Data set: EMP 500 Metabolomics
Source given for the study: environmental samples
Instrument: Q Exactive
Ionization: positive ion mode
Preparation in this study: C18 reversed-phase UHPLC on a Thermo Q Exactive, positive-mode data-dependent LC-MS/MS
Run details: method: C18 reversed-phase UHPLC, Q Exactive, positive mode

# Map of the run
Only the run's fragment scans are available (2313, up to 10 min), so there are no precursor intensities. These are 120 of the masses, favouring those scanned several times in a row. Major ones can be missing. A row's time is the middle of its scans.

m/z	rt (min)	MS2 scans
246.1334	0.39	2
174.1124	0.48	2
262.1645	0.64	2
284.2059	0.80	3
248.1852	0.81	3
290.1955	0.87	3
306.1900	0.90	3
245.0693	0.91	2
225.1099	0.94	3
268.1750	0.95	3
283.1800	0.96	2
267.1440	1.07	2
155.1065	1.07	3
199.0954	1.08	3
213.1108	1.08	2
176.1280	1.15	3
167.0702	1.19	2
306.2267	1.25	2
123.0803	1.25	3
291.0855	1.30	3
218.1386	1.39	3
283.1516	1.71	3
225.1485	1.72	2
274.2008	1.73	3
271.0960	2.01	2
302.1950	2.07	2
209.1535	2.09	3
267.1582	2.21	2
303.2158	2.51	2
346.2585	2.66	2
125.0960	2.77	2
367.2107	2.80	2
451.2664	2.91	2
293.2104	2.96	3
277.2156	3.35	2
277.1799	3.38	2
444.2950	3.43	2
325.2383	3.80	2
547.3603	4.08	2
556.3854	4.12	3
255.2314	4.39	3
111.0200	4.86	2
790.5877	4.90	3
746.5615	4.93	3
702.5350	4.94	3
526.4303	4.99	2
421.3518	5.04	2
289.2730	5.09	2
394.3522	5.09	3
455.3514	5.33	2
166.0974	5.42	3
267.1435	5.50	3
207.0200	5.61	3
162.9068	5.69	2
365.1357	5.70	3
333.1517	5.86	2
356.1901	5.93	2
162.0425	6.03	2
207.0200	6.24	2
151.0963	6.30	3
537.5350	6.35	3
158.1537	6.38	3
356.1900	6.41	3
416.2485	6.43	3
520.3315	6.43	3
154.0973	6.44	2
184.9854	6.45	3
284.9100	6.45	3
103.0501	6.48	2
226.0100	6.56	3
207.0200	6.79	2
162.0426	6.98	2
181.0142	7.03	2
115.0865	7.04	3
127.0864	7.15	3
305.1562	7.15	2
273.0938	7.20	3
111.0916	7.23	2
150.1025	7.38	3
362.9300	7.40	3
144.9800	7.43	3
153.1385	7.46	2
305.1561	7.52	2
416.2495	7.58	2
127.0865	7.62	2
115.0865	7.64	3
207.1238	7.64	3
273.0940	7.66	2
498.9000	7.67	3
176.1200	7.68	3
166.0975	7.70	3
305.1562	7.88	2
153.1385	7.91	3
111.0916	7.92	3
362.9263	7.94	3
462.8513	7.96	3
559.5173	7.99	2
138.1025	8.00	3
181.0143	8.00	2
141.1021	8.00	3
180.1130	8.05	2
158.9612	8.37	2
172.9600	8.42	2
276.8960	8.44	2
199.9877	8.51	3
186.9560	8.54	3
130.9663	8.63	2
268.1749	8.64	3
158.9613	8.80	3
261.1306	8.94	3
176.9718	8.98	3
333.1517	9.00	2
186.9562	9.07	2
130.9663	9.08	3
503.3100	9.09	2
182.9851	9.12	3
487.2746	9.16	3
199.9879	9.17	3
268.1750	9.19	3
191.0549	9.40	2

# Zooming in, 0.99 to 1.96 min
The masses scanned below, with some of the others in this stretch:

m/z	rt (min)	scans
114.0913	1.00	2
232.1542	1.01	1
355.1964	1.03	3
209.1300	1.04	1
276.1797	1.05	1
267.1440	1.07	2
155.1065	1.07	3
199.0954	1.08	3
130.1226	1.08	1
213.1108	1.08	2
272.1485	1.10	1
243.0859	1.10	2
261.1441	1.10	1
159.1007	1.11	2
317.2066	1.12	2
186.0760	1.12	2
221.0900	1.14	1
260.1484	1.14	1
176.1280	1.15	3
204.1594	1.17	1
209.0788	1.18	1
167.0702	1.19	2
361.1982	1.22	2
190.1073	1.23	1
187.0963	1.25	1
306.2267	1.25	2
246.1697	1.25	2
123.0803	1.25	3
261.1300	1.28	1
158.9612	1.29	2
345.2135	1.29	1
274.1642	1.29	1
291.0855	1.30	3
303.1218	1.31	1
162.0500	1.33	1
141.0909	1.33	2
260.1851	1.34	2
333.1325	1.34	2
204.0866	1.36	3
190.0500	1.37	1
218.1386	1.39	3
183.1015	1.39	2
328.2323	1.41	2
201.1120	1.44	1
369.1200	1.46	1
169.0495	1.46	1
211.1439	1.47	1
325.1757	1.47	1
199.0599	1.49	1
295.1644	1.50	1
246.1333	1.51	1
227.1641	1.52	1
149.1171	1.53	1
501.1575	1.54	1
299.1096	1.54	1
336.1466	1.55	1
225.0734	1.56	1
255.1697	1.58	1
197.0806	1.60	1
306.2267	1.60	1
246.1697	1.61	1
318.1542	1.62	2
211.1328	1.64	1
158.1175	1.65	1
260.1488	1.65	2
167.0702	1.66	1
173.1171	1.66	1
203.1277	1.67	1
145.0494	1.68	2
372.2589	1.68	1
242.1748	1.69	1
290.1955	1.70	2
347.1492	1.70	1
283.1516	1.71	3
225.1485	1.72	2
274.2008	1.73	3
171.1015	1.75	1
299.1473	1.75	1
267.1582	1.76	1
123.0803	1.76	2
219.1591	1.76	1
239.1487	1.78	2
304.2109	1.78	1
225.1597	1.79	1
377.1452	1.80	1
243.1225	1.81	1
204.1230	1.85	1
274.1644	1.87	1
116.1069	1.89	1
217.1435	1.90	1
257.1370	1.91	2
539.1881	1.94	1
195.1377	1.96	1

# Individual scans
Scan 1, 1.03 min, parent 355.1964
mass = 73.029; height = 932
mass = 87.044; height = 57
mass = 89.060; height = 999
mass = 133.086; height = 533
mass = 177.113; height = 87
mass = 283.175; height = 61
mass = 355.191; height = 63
Likely formula C15H30O9 ([M+H]+, ion C15H31O9+). Likely class: Carboxylic acids and derivatives.
Candidates for C15H30O9 [M+H]+, with the chance of each:
- O=COCCOCCOCCOCCOCCOCCOCCO (in silico), p=0.22
- something else, p=0.78
Peaks:
- 73.029 C3H5O2+
- 87.044 C4H7O2+
- 89.060 C4H9O2+
- 133.086 C6H13O3+
- 177.113 C8H17O4+
- 283.175 C12H27O7+

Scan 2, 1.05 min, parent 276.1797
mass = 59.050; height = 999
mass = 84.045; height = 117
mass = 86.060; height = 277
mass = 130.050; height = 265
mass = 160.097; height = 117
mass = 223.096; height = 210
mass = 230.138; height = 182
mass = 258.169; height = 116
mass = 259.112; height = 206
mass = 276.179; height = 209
Tentative composition C13H26NO5+.
Peaks:
- 59.050 C3H7O+
- 84.045 C4H6NO+
- 86.060 C4H8NO+
- 130.050 C5H8NO3+
- 160.097 C7H14NO3+
- 230.138 C11H20NO4+
- 258.169 C13H24NO4+
- 276.179 precursor

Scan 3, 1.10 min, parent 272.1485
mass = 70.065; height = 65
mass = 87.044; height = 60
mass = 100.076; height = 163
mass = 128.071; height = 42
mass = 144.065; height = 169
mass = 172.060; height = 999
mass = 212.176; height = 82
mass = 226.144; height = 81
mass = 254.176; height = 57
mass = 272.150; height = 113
Ion formula C13H22NO5+; adduct and structure open. Likely class: Carboxylic acids and derivatives.
Peaks:
- 70.065 C4H8N+
- 87.044 C4H7O2+
- 100.076 C5H10NO+
- 128.071 C6H10NO2+
- 144.065 C6H10NO3+
- 172.060 C7H10NO4+
- 226.144 C12H20NO3+
- 272.150 precursor

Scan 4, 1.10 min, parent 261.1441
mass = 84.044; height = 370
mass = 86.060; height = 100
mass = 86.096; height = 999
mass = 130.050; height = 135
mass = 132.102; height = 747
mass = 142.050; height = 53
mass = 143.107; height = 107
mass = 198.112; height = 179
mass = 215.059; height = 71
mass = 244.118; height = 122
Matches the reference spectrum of gamma-Glutamylleucine. Formula C11H20N2O5, ion [M+H]+, structure CC(C)CC(NC(=O)CCC(N)C(=O)O)C(=O)O. Stereochemistry is not determined. (Carboxylic acids and derivatives).
Peaks:
- 84.044 C4H6NO+
- 86.060 C4H8NO+
- 86.096 C5H12N+
- 130.050 C5H8NO3+
- 132.102 C6H14NO2+
- 142.050 C6H8NO3+
- 198.112 C10H16NO3+
- 244.118 C11H18NO5+

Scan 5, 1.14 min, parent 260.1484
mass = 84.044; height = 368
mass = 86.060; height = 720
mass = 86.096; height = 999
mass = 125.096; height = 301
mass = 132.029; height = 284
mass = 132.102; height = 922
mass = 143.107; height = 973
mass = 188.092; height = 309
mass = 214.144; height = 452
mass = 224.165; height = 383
Likely formula C12H21NO5 ([M+H]+, ion C12H22NO5+). Likely class: Carboxylic acids and derivatives.
Peaks:
- 84.044 C4H6NO+
- 86.060 C4H8NO+
- 86.096 C5H12N+
- 125.096 C8H13O+
- 132.029 C4H6NO4+
- 132.102 C6H14NO2+
- 143.107 C8H15O2+
- 188.092 C8H14NO4+
- 214.144 C11H20NO3+

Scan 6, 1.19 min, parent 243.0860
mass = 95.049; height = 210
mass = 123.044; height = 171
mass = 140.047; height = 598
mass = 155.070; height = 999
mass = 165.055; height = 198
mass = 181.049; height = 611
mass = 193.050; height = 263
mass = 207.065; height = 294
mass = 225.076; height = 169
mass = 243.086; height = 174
Likely formula C11H14O6 ([M+H]+, ion C11H15O6+). Likely class: Organooxygen compounds.
Candidates for C11H14O6 [M+H]+, with the chance of each:
- 2,3-dihydroxy-1-(4-hydroxy-3,5-dimethoxyphenyl)propan-1-one, COc1cc(C(=O)C(O)CO)cc(OC)c1O, p=0.48
- methyl 2-hydroxy-2-(4-hydroxy-3,5-dimethoxyphenyl)acetate, COC(=O)C(O)c1cc(OC)c(O)c(OC)c1, p=0.04
- something else, p=0.48
Peaks:
- 95.049 C6H7O+
- 123.044 C7H7O2+
- 140.047 C7H8O3+•
- 155.070 C8H11O3+
- 165.055 C9H9O3+
- 181.049 C9H9O4+
- 193.050 C10H9O4+
- 207.065 C11H11O4+
- 225.076 C11H13O5+
- 243.086 precursor

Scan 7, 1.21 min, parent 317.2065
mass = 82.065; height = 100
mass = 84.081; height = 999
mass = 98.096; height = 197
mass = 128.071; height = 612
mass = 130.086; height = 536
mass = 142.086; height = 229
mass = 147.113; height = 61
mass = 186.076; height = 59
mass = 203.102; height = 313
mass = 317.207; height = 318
Likely formula C15H28N2O5 ([M+H]+, ion C15H29N2O5+). Likely class: Carboxylic acids and derivatives.
Peaks:
- 82.065 C5H8N+
- 84.081 C5H10N+
- 98.096 C6H12N+
- 128.071 C6H10NO2+
- 130.086 C6H12NO2+
- 142.086 C7H12NO2+
- 147.113 C6H15N2O2+
- 186.076 C8H12NO4+
- 203.102 C8H15N2O4+
- 317.207 precursor

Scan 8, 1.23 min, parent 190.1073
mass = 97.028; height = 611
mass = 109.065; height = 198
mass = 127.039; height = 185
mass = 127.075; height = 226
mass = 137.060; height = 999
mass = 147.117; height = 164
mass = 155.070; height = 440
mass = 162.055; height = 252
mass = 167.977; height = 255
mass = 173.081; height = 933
Ion formula C8H16NO4+; adduct and structure open.
Peaks:
- 97.028 C5H5O2+
- 109.065 C7H9O+
- 127.039 C6H7O3+
- 127.075 C7H11O2+
- 137.060 C8H9O2+
- 155.070 C8H11O3+
- 173.081 C8H13O4+

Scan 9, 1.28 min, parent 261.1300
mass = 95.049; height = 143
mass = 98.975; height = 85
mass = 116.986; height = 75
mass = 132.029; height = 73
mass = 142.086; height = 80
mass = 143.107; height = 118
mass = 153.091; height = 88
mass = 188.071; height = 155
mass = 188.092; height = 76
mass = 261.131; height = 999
Small ions: 95.049 C6H7O+.

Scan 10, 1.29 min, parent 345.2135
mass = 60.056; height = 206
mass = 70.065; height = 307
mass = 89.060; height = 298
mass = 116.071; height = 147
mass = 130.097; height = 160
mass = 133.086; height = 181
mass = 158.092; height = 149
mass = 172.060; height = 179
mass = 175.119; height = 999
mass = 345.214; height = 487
Likely formula C15H28N4O5 ([M+H]+, ion C15H29N4O5+). This scan alone may not settle the call.
Candidates for C15H28N4O5 [M+H]+, with the chance of each:
- Val-Gln-Val, CC(C)C(N)C(=O)NC(CCC(N)=O)C(=O)NC(C(=O)O)C(C)C, p=0.39
- Val-Val-Gln, CC(C)C(N)C(=O)NC(C(=O)NC(CCC(N)=O)C(=O)O)C(C)C, p=0.04
- something else, p=0.57
Peaks:
- 70.065 C4H8N+
- 89.060 C4H9O2+
- 116.071 C5H10NO2+
- 130.097 C5H12N3O+
- 133.086 C6H13O3+
- 158.092 C6H12N3O2+
- 172.060 C7H10NO4+
- 175.119 C6H15N4O2+
- 345.214 precursor

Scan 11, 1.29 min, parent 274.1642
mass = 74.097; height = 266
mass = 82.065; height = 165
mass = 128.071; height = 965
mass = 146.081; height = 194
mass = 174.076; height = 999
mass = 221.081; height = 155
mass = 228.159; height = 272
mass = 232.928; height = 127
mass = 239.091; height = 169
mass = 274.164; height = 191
Ion formula C13H24NO5+; adduct and structure open. Likely class: Carboxylic acids and derivatives.
Peaks:
- 74.097 C4H12N+
- 82.065 C5H8N+
- 128.071 C6H10NO2+
- 146.081 C6H12NO3+
- 174.076 C7H12NO4+
- 228.159 C12H22NO3+
- 274.164 precursor

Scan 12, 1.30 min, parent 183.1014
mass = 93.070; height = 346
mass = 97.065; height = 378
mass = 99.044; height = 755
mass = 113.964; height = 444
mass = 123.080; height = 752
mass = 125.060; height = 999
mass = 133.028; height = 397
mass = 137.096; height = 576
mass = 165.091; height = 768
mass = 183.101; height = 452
Ion formula C10H15O3+; adduct and structure open.
Peaks:
- 93.070 C7H9+
- 97.065 C6H9O+
- 99.044 C5H7O2+
- 123.080 C8H11O+
- 125.060 C7H9O2+
- 137.096 C9H13O+
- 165.091 C10H13O2+
- 183.101 precursor

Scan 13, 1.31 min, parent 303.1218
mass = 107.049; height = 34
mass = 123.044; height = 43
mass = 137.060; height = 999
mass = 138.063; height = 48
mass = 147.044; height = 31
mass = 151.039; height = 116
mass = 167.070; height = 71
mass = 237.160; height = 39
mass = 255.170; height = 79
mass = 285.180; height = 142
Likely formula C17H18O5 ([M+H]+, ion C17H19O5+).
Peaks:
- 123.044 C7H7O2+
- 137.060 C8H9O2+
- 151.039 C8H7O3+
- 167.070 C9H11O3+

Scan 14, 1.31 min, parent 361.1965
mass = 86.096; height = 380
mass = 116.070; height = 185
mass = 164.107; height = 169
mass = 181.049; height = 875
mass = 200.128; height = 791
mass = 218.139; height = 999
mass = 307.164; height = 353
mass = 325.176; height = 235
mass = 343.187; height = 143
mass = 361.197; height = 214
Likely formula C16H28N2O7 ([M+H]+, ion C16H29N2O7+). Likely class: Carboxylic acids and derivatives. This scan alone may not settle the call.
Peaks:
- 86.096 C5H12N+
- 116.070 C5H10NO2+
- 164.107 C10H14NO+
- 181.049 C9H9O4+
- 200.128 C10H18NO3+
- 218.139 C10H20NO4+
- 307.164 C16H23N2O4+
- 325.176 C16H25N2O5+
- 343.187 C16H27N2O6+
- 361.197 precursor

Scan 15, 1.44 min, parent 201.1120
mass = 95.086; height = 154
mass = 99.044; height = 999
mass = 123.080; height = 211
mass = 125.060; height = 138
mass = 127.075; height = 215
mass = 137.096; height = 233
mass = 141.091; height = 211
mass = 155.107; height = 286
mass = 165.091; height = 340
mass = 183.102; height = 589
Likely formula C10H16O4 ([M+H]+, ion C10H17O4+).
Candidates for C10H16O4 [M+H]+, with the chance of each:
- 6,9-dioxo-decanoic acid, CC(=O)CCC(=O)CCCCC(=O)O, p=0.31
- something else, p=0.69
Peaks:
- 95.086 C7H11+
- 99.044 C5H7O2+
- 123.080 C8H11O+
- 125.060 C7H9O2+
- 127.075 C7H11O2+
- 137.096 C9H13O+
- 141.091 C8H13O2+
- 155.107 C9H15O2+
- 165.091 C10H13O2+
- 183.102 C10H15O3+

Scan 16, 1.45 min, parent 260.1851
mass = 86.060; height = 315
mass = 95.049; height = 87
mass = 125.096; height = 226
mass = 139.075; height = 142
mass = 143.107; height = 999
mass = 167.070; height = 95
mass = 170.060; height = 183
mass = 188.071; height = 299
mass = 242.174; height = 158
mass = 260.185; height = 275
Ion formula C13H26NO4+; adduct and structure open.
Peaks:
- 95.049 C6H7O+
- 125.096 C8H13O+
- 139.075 C8H11O2+
- 143.107 C8H15O2+
- 242.174 C13H24NO3+
- 260.185 precursor

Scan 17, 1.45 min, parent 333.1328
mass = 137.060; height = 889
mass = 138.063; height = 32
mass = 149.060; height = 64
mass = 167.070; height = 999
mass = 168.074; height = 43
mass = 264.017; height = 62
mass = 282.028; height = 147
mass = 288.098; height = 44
Ion formula C18H21O6+; adduct and structure open.
Peaks:
- 137.060 C8H9O2+
- 149.060 C9H9O2+
- 167.070 C9H11O3+

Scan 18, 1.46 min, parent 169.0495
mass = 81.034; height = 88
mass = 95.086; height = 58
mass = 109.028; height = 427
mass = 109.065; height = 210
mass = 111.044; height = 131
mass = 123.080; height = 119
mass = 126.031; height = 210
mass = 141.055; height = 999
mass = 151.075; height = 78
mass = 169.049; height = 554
Ion formula C8H9O4+; adduct and structure open.
Peaks:
- 81.034 C5H5O+
- 109.028 C6H5O2+
- 111.044 C6H7O2+
- 126.031 C6H6O3+•
- 141.055 C7H9O3+
- 169.049 precursor

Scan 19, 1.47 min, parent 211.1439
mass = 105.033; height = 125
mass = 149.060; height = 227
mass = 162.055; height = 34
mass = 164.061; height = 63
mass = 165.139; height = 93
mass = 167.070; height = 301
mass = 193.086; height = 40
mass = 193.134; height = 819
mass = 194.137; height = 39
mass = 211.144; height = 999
Likely formula C11H18N2O2 ([M+H]+, ion C11H19N2O2+).
Candidates for C11H18N2O2 [M+H]+, with the chance of each:
- 8-(1H-imidazol-5-yl)octanoic acid, O=C(O)CCCCCCCc1cnc[nH]1, p=0.38
- something else, p=0.62
Peaks:
- 105.033 C7H5O+
- 165.139 C10H17N2+
- 193.134 C11H17N2O+
- 211.144 precursor

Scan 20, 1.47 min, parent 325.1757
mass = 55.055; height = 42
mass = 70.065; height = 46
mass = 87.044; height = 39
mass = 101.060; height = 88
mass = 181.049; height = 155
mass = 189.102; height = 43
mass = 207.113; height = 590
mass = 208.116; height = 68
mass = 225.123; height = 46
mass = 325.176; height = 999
Tentative composition C16H25N2O5+. The call may need more than this one scan.
Peaks:
- 55.055 C4H7+
- 70.065 C4H8N+
- 87.044 C4H7O2+
- 101.060 C5H9O2+
- 181.049 C9H9O4+
- 189.102 C11H13N2O+
- 207.113 C11H15N2O2+
- 225.123 C11H17N2O3+
- 325.176 precursor

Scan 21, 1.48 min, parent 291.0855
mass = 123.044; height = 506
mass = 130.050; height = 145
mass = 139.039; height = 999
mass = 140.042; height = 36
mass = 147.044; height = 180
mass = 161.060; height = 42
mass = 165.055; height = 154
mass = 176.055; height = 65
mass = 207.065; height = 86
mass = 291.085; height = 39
epicatechin, C15H14O6, [M+H]+, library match (level 2). SMILES Oc1cc(O)c2c(c1)OC(c1ccc(O)c(O)c1)C(O)C2 Ambiguous: 3`,4,4`,5,7-Pentahydroxyflavan (Oc1cc(O)c2c(c1)OC(c1ccc(O)c(O)c1)CC2O) fits too. (Flavonoids).
Peaks:
- 123.044 C7H7O2+
- 139.039 C7H7O3+
- 147.044 C9H7O2+
- 161.060 C10H9O2+
- 165.055 C9H9O3+
- 207.065 C11H11O4+
- 291.085 precursor

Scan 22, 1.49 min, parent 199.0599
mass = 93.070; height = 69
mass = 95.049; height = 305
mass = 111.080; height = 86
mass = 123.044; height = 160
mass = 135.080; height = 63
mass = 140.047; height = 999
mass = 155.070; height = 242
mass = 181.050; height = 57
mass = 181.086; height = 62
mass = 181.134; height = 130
Tentative: Syringic acid (C9H10O5, [M+H]+), O=C(O)c1cc(OC)c(O)c(OC)c1, or a close isomer. Belongs to Benzene and substituted derivatives.
Peaks:
- 95.049 C6H7O+
- 123.044 C7H7O2+
- 140.047 C7H8O3+•
- 155.070 C8H11O3+
- 181.050 C9H9O4+

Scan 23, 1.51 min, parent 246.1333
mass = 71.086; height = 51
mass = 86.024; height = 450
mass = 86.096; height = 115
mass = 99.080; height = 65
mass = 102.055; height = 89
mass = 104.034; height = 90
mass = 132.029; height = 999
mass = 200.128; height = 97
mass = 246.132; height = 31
Likely formula C11H19NO5 ([M+H]+, ion C11H20NO5+). Likely class: Carboxylic acids and derivatives.
Candidates for C11H19NO5 [M+H]+, with the chance of each:
- CCCCCC(=O)CC(NCC(=O)O)C(=O)O (in silico), p=0.20
- something else, p=0.80
Peaks:
- 71.086 C5H11+
- 86.024 C3H4NO2+
- 86.096 C5H12N+
- 99.080 C6H11O+
- 102.055 C4H8NO2+
- 104.034 C3H6NO3+
- 132.029 C4H6NO4+
- 200.128 C10H18NO3+
- 246.132 precursor

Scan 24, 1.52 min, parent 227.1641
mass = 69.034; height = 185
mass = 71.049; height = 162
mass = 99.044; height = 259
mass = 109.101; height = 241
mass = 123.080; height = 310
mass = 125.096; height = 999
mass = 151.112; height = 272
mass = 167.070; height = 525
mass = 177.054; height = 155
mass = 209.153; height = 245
Likely formula C13H22O3 ([M+H]+, ion C13H23O3+).
Peaks:
- 69.034 C4H5O+
- 71.049 C4H7O+
- 99.044 C5H7O2+
- 109.101 C8H13+
- 123.080 C8H11O+
- 125.096 C8H13O+
- 151.112 C10H15O+
- 209.153 C13H21O2+

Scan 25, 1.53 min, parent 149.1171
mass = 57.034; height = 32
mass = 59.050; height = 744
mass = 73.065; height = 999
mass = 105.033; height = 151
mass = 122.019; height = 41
Likely formula C7H16O3 ([M+H]+, ion C7H17O3+). Likely class: Organooxygen compounds.
Peaks:
- 59.050 C3H7O+
- 73.065 C4H9O+

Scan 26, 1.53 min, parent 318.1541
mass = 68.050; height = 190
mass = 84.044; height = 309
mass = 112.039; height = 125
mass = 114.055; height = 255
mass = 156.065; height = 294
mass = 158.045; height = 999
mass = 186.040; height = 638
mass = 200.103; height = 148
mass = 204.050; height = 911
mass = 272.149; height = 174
Likely formula C14H23NO7 ([M+H]+, ion C14H24NO7+). Likely class: Carboxylic acids and derivatives.
Peaks:
- 68.050 C4H6N+
- 84.044 C4H6NO+
- 112.039 C5H6NO2+
- 114.055 C5H8NO2+
- 156.065 C7H10NO3+
- 158.045 C6H8NO4+
- 186.040 C7H8NO5+
- 204.050 C7H10NO6+
- 272.149 C13H22NO5+

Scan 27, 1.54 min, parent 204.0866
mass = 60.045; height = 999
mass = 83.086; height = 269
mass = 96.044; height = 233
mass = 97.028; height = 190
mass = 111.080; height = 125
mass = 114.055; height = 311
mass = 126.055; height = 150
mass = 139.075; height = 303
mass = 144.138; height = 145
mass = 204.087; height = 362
Ion formula C8H14NO5+; adduct and structure open.
Peaks:
- 60.045 C2H6NO+
- 83.086 C6H11+
- 96.044 C5H6NO+
- 97.028 C5H5O2+
- 111.080 C7H11O+
- 114.055 C5H8NO2+
- 126.055 C6H8NO2+
- 204.087 precursor

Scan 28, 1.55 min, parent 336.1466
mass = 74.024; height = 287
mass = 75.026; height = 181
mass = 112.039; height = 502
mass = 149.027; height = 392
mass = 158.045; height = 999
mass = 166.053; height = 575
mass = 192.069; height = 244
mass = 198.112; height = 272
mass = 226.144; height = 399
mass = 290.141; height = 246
Tentative composition C14H26NO6S+.
Peaks:
- 74.024 C2H4NO2+
- 75.026 C3H7S+
- 112.039 C5H6NO2+
- 149.027 C5H9O3S+
- 158.045 C6H8NO4+
- 166.053 C5H12NO3S+
- 192.069 C7H14NO3S+
- 198.112 C10H16NO3+
- 226.144 C12H20NO3+
- 290.141 C13H24NO4S+

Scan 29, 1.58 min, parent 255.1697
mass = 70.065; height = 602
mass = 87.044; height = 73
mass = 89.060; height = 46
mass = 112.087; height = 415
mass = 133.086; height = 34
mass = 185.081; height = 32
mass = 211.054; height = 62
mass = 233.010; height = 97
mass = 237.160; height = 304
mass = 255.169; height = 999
Tentative composition C13H23N2O3+. This scan alone may not settle the call.
Peaks:
- 70.065 C4H8N+
- 87.044 C4H7O2+
- 237.160 C13H21N2O2+
- 255.169 precursor

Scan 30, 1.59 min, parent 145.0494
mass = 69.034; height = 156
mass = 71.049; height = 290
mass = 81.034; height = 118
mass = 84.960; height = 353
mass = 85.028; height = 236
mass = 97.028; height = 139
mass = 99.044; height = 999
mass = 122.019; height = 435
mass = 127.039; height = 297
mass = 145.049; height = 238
Tentative composition C6H9O4+.
Peaks:
- 69.034 C4H5O+
- 71.049 C4H7O+
- 81.034 C5H5O+
- 85.028 C4H5O2+
- 97.028 C5H5O2+
- 99.044 C5H7O2+
- 127.039 C6H7O3+
- 145.049 precursor

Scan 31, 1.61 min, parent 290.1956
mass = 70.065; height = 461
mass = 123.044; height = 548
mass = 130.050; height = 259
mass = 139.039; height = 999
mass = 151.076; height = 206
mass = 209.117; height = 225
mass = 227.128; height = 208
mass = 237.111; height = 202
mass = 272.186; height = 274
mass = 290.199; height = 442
Tentative composition C14H28NO5+.
Peaks:
- 70.065 C4H8N+
- 123.044 C7H7O2+
- 130.050 C5H8NO3+
- 139.039 C7H7O3+
- 151.076 C9H11O2+
- 209.117 C12H17O3+
- 227.128 C12H19O4+
- 272.186 C14H26NO4+
- 290.199 precursor

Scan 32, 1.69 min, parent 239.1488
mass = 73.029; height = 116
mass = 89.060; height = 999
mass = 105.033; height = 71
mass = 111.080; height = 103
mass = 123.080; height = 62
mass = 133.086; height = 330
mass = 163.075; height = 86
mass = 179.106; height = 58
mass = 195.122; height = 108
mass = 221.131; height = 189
Likely pentaethylene glycol, OCCOCCOCCOCCOCCO (C10H22O6, [M+H]+).
Candidates for C10H22O6 [M+H]+, with the chance of each:
- pentaethylene glycol, OCCOCCOCCOCCOCCO, p=0.84
- something else, p=0.16
Peaks:
- 73.029 C3H5O2+
- 89.060 C4H9O2+ (*CCOCCO)
- 105.033 C7H5O+
- 111.080 C7H11O+
- 123.080 C8H11O+
- 133.086 C6H13O3+ (*CCOCCOCCO)
- 195.122 C8H19O5+

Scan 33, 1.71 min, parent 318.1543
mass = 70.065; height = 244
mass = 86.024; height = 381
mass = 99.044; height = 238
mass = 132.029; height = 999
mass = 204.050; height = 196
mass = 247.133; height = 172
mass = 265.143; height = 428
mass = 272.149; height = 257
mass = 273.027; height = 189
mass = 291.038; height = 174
Tentative composition C14H24NO7+.
Peaks:
- 70.065 C4H8N+
- 86.024 C3H4NO2+
- 99.044 C5H7O2+
- 132.029 C4H6NO4+
- 204.050 C7H10NO6+
- 272.149 C13H22NO5+

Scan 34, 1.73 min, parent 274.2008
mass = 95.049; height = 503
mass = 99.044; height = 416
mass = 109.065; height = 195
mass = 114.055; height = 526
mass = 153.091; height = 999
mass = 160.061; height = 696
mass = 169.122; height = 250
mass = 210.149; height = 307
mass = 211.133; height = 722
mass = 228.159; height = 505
Tentative composition C14H28NO4+. This scan alone may not settle the call.
Peaks:
- 95.049 C6H7O+
- 99.044 C5H7O2+
- 109.065 C7H9O+
- 160.061 C6H10NO4+
- 169.122 C10H17O2+
- 210.149 C12H20NO2+
- 211.133 C12H19O3+
- 228.159 C12H22NO3+

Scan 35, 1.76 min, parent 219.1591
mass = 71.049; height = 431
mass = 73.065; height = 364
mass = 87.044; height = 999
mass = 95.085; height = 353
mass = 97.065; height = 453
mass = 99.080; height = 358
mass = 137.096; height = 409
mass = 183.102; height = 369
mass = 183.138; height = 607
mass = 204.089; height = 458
Losses from the precursor: 2 H2O to 183.138. Small ions: 99.080 C6H11O+, 87.044 C4H7O2+, 73.065 C4H9O+, 71.049 C4H7O+.

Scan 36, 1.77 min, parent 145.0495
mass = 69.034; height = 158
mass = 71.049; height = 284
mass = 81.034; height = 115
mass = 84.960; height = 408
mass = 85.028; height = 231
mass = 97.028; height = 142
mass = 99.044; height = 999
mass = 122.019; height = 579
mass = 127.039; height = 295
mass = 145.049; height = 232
Tentative composition C6H9O4+.
Peaks:
- 69.034 C4H5O+
- 71.049 C4H7O+
- 81.034 C5H5O+
- 85.028 C4H5O2+
- 97.028 C5H5O2+
- 99.044 C5H7O2+
- 127.039 C6H7O3+
- 145.049 precursor

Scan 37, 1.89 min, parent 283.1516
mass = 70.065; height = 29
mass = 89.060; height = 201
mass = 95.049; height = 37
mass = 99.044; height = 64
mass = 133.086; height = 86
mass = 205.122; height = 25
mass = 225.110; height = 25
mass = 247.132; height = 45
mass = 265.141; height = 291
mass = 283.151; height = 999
Tentative composition C13H24NaO5+. This scan alone may not settle the call.
Peaks:
- 89.060 C4H9O2+
- 95.049 C6H7O+
- 99.044 C5H7O2+
- 133.086 C6H13O3+
- 205.122 C13H17O2+
- 225.110 C10H18NaO4+
- 265.141 C13H22NaO4+
- 283.151 precursor

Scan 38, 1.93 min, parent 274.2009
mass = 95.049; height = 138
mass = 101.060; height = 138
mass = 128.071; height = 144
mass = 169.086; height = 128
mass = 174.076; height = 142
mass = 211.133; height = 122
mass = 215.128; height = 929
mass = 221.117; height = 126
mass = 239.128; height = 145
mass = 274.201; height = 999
Likely formula C14H28NO4 ([M]+, ion C14H28NO4+).
Candidates for C14H28NO4 [M]+, with the chance of each:
- 2-(8-carboxyoctanoyloxy)ethyl-trimethylazanium, C[N+](C)(C)CCOC(=O)CCCCCCCC(=O)O (in silico), p=0.11
- something else, p=0.89
Peaks:
- 95.049 C6H7O+
- 101.060 C5H9O2+
- 128.071 C6H10NO2+
- 174.076 C7H12NO4+
- 211.133 C12H19O3+
- 215.128 C11H19O4+
- 274.201 precursor

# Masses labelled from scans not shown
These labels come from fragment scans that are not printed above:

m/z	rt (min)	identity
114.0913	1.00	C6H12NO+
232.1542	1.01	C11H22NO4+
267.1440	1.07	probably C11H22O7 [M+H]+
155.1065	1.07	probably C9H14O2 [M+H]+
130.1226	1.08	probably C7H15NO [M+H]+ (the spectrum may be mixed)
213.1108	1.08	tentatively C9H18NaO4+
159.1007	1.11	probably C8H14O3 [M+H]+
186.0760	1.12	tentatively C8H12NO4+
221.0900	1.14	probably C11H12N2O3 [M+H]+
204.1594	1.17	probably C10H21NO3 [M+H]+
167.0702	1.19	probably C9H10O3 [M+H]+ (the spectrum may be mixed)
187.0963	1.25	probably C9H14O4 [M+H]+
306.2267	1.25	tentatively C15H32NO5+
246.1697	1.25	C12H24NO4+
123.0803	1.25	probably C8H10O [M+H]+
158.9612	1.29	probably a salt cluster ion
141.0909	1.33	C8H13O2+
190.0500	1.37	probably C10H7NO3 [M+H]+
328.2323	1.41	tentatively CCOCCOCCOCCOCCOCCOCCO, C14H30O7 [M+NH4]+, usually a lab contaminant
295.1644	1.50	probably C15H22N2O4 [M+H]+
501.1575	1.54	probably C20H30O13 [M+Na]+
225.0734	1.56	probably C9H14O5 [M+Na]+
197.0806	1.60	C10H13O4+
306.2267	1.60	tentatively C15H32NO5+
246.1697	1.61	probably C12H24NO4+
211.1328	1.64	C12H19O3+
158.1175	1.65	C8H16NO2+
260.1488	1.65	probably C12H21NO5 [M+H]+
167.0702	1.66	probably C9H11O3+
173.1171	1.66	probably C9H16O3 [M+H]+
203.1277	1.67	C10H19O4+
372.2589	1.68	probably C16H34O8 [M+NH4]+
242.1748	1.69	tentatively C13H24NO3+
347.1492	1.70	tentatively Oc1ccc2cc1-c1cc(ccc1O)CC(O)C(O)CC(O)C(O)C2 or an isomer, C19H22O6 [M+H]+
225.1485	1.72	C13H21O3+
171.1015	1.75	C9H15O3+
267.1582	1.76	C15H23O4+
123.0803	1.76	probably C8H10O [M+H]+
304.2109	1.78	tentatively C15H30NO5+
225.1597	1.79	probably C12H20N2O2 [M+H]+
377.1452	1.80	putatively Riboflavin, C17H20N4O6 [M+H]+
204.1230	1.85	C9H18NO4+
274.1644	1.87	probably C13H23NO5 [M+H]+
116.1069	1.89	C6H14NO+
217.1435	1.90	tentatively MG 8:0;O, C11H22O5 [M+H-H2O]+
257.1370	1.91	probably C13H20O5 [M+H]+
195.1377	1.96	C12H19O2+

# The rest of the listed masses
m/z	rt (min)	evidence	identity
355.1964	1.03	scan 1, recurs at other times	probably C15H30O9 [M+H]+ (perhaps background, or a peak's tail)
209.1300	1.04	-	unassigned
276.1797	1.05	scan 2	tentatively C13H26NO5+
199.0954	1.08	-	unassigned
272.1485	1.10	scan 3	C13H22NO5+
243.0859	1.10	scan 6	probably C11H14O6 [M+H]+
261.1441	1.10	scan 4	putatively gamma-Glutamylleucine or an isomer, C11H20N2O5 [M+H]+
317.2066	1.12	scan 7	probably C15H28N2O5 [M+H]+
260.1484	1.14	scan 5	probably C12H21NO5 [M+H]+
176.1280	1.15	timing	probably [M+NH4]+ of the molecule that gives 159.1007 (C8H14O3)
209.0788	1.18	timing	probably [M+Na]+ of the molecule that gives 187.0963 (C9H14O4)
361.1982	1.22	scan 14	probably C16H28N2O7 [M+H]+
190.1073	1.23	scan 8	C8H16NO4+
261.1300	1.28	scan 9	unassigned
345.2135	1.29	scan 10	probably C15H28N4O5 [M+H]+
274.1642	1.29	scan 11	C13H24NO5+
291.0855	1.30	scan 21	putatively epicatechin or an isomer, C15H14O6 [M+H]+
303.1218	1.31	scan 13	probably C17H18O5 [M+H]+
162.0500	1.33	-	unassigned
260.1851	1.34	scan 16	C13H26NO4+
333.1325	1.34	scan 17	C18H21O6+
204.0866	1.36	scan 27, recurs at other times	C8H14NO5+ (perhaps background, or a peak's tail)
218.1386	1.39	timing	probably [M+NH4]+ of the molecule that gives 201.1120 (C10H16O4)
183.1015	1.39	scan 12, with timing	probably [M+H-H2O]+ of the molecule that gives 201.1120 (C10H16O4)
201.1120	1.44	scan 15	probably C10H16O4 [M+H]+
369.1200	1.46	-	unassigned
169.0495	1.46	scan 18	C8H9O4+
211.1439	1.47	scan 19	probably C11H18N2O2 [M+H]+
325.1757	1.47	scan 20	tentatively C16H25N2O5+
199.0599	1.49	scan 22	tentatively Syringic acid or an isomer, C9H10O5 [M+H]+
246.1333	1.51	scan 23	probably C11H19NO5 [M+H]+
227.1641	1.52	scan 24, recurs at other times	probably C13H22O3 [M+H]+ (perhaps background, or a peak's tail)
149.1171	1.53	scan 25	probably C7H16O3 [M+H]+
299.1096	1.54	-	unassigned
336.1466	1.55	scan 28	tentatively C14H26NO6S+
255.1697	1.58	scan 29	tentatively C13H23N2O3+
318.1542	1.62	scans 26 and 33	probably C14H23NO7 [M+H]+
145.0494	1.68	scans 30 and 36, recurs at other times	tentatively C6H9O4+ (perhaps background, or a peak's tail)
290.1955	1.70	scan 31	tentatively C14H28NO5+
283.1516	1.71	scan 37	tentatively C13H24NaO5+
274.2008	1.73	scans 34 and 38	probably C14H28NO4 [M]+
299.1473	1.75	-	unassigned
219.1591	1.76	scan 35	unassigned
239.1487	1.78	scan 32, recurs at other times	likely pentaethylene glycol, C10H22O6 [M+H]+, usually a lab contaminant (perhaps background, or a peak's tail)
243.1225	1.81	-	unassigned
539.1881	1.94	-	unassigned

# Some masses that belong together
- At 1.11 min, 2 masses probably come from one molecule, C8H14O3: 159.1007 [M+H]+ and 176.1280 [M+NH4]+.
- At 1.25 min, 2 masses probably come from one molecule, C9H14O4: 187.0963 [M+H]+ and 209.0788 [M+Na]+.
- At 1.44 min, 3 masses probably come from one molecule, C10H16O4: 201.1120 [M+H]+, 218.1386 [M+NH4]+ and 183.1015 [M+H-H2O]+.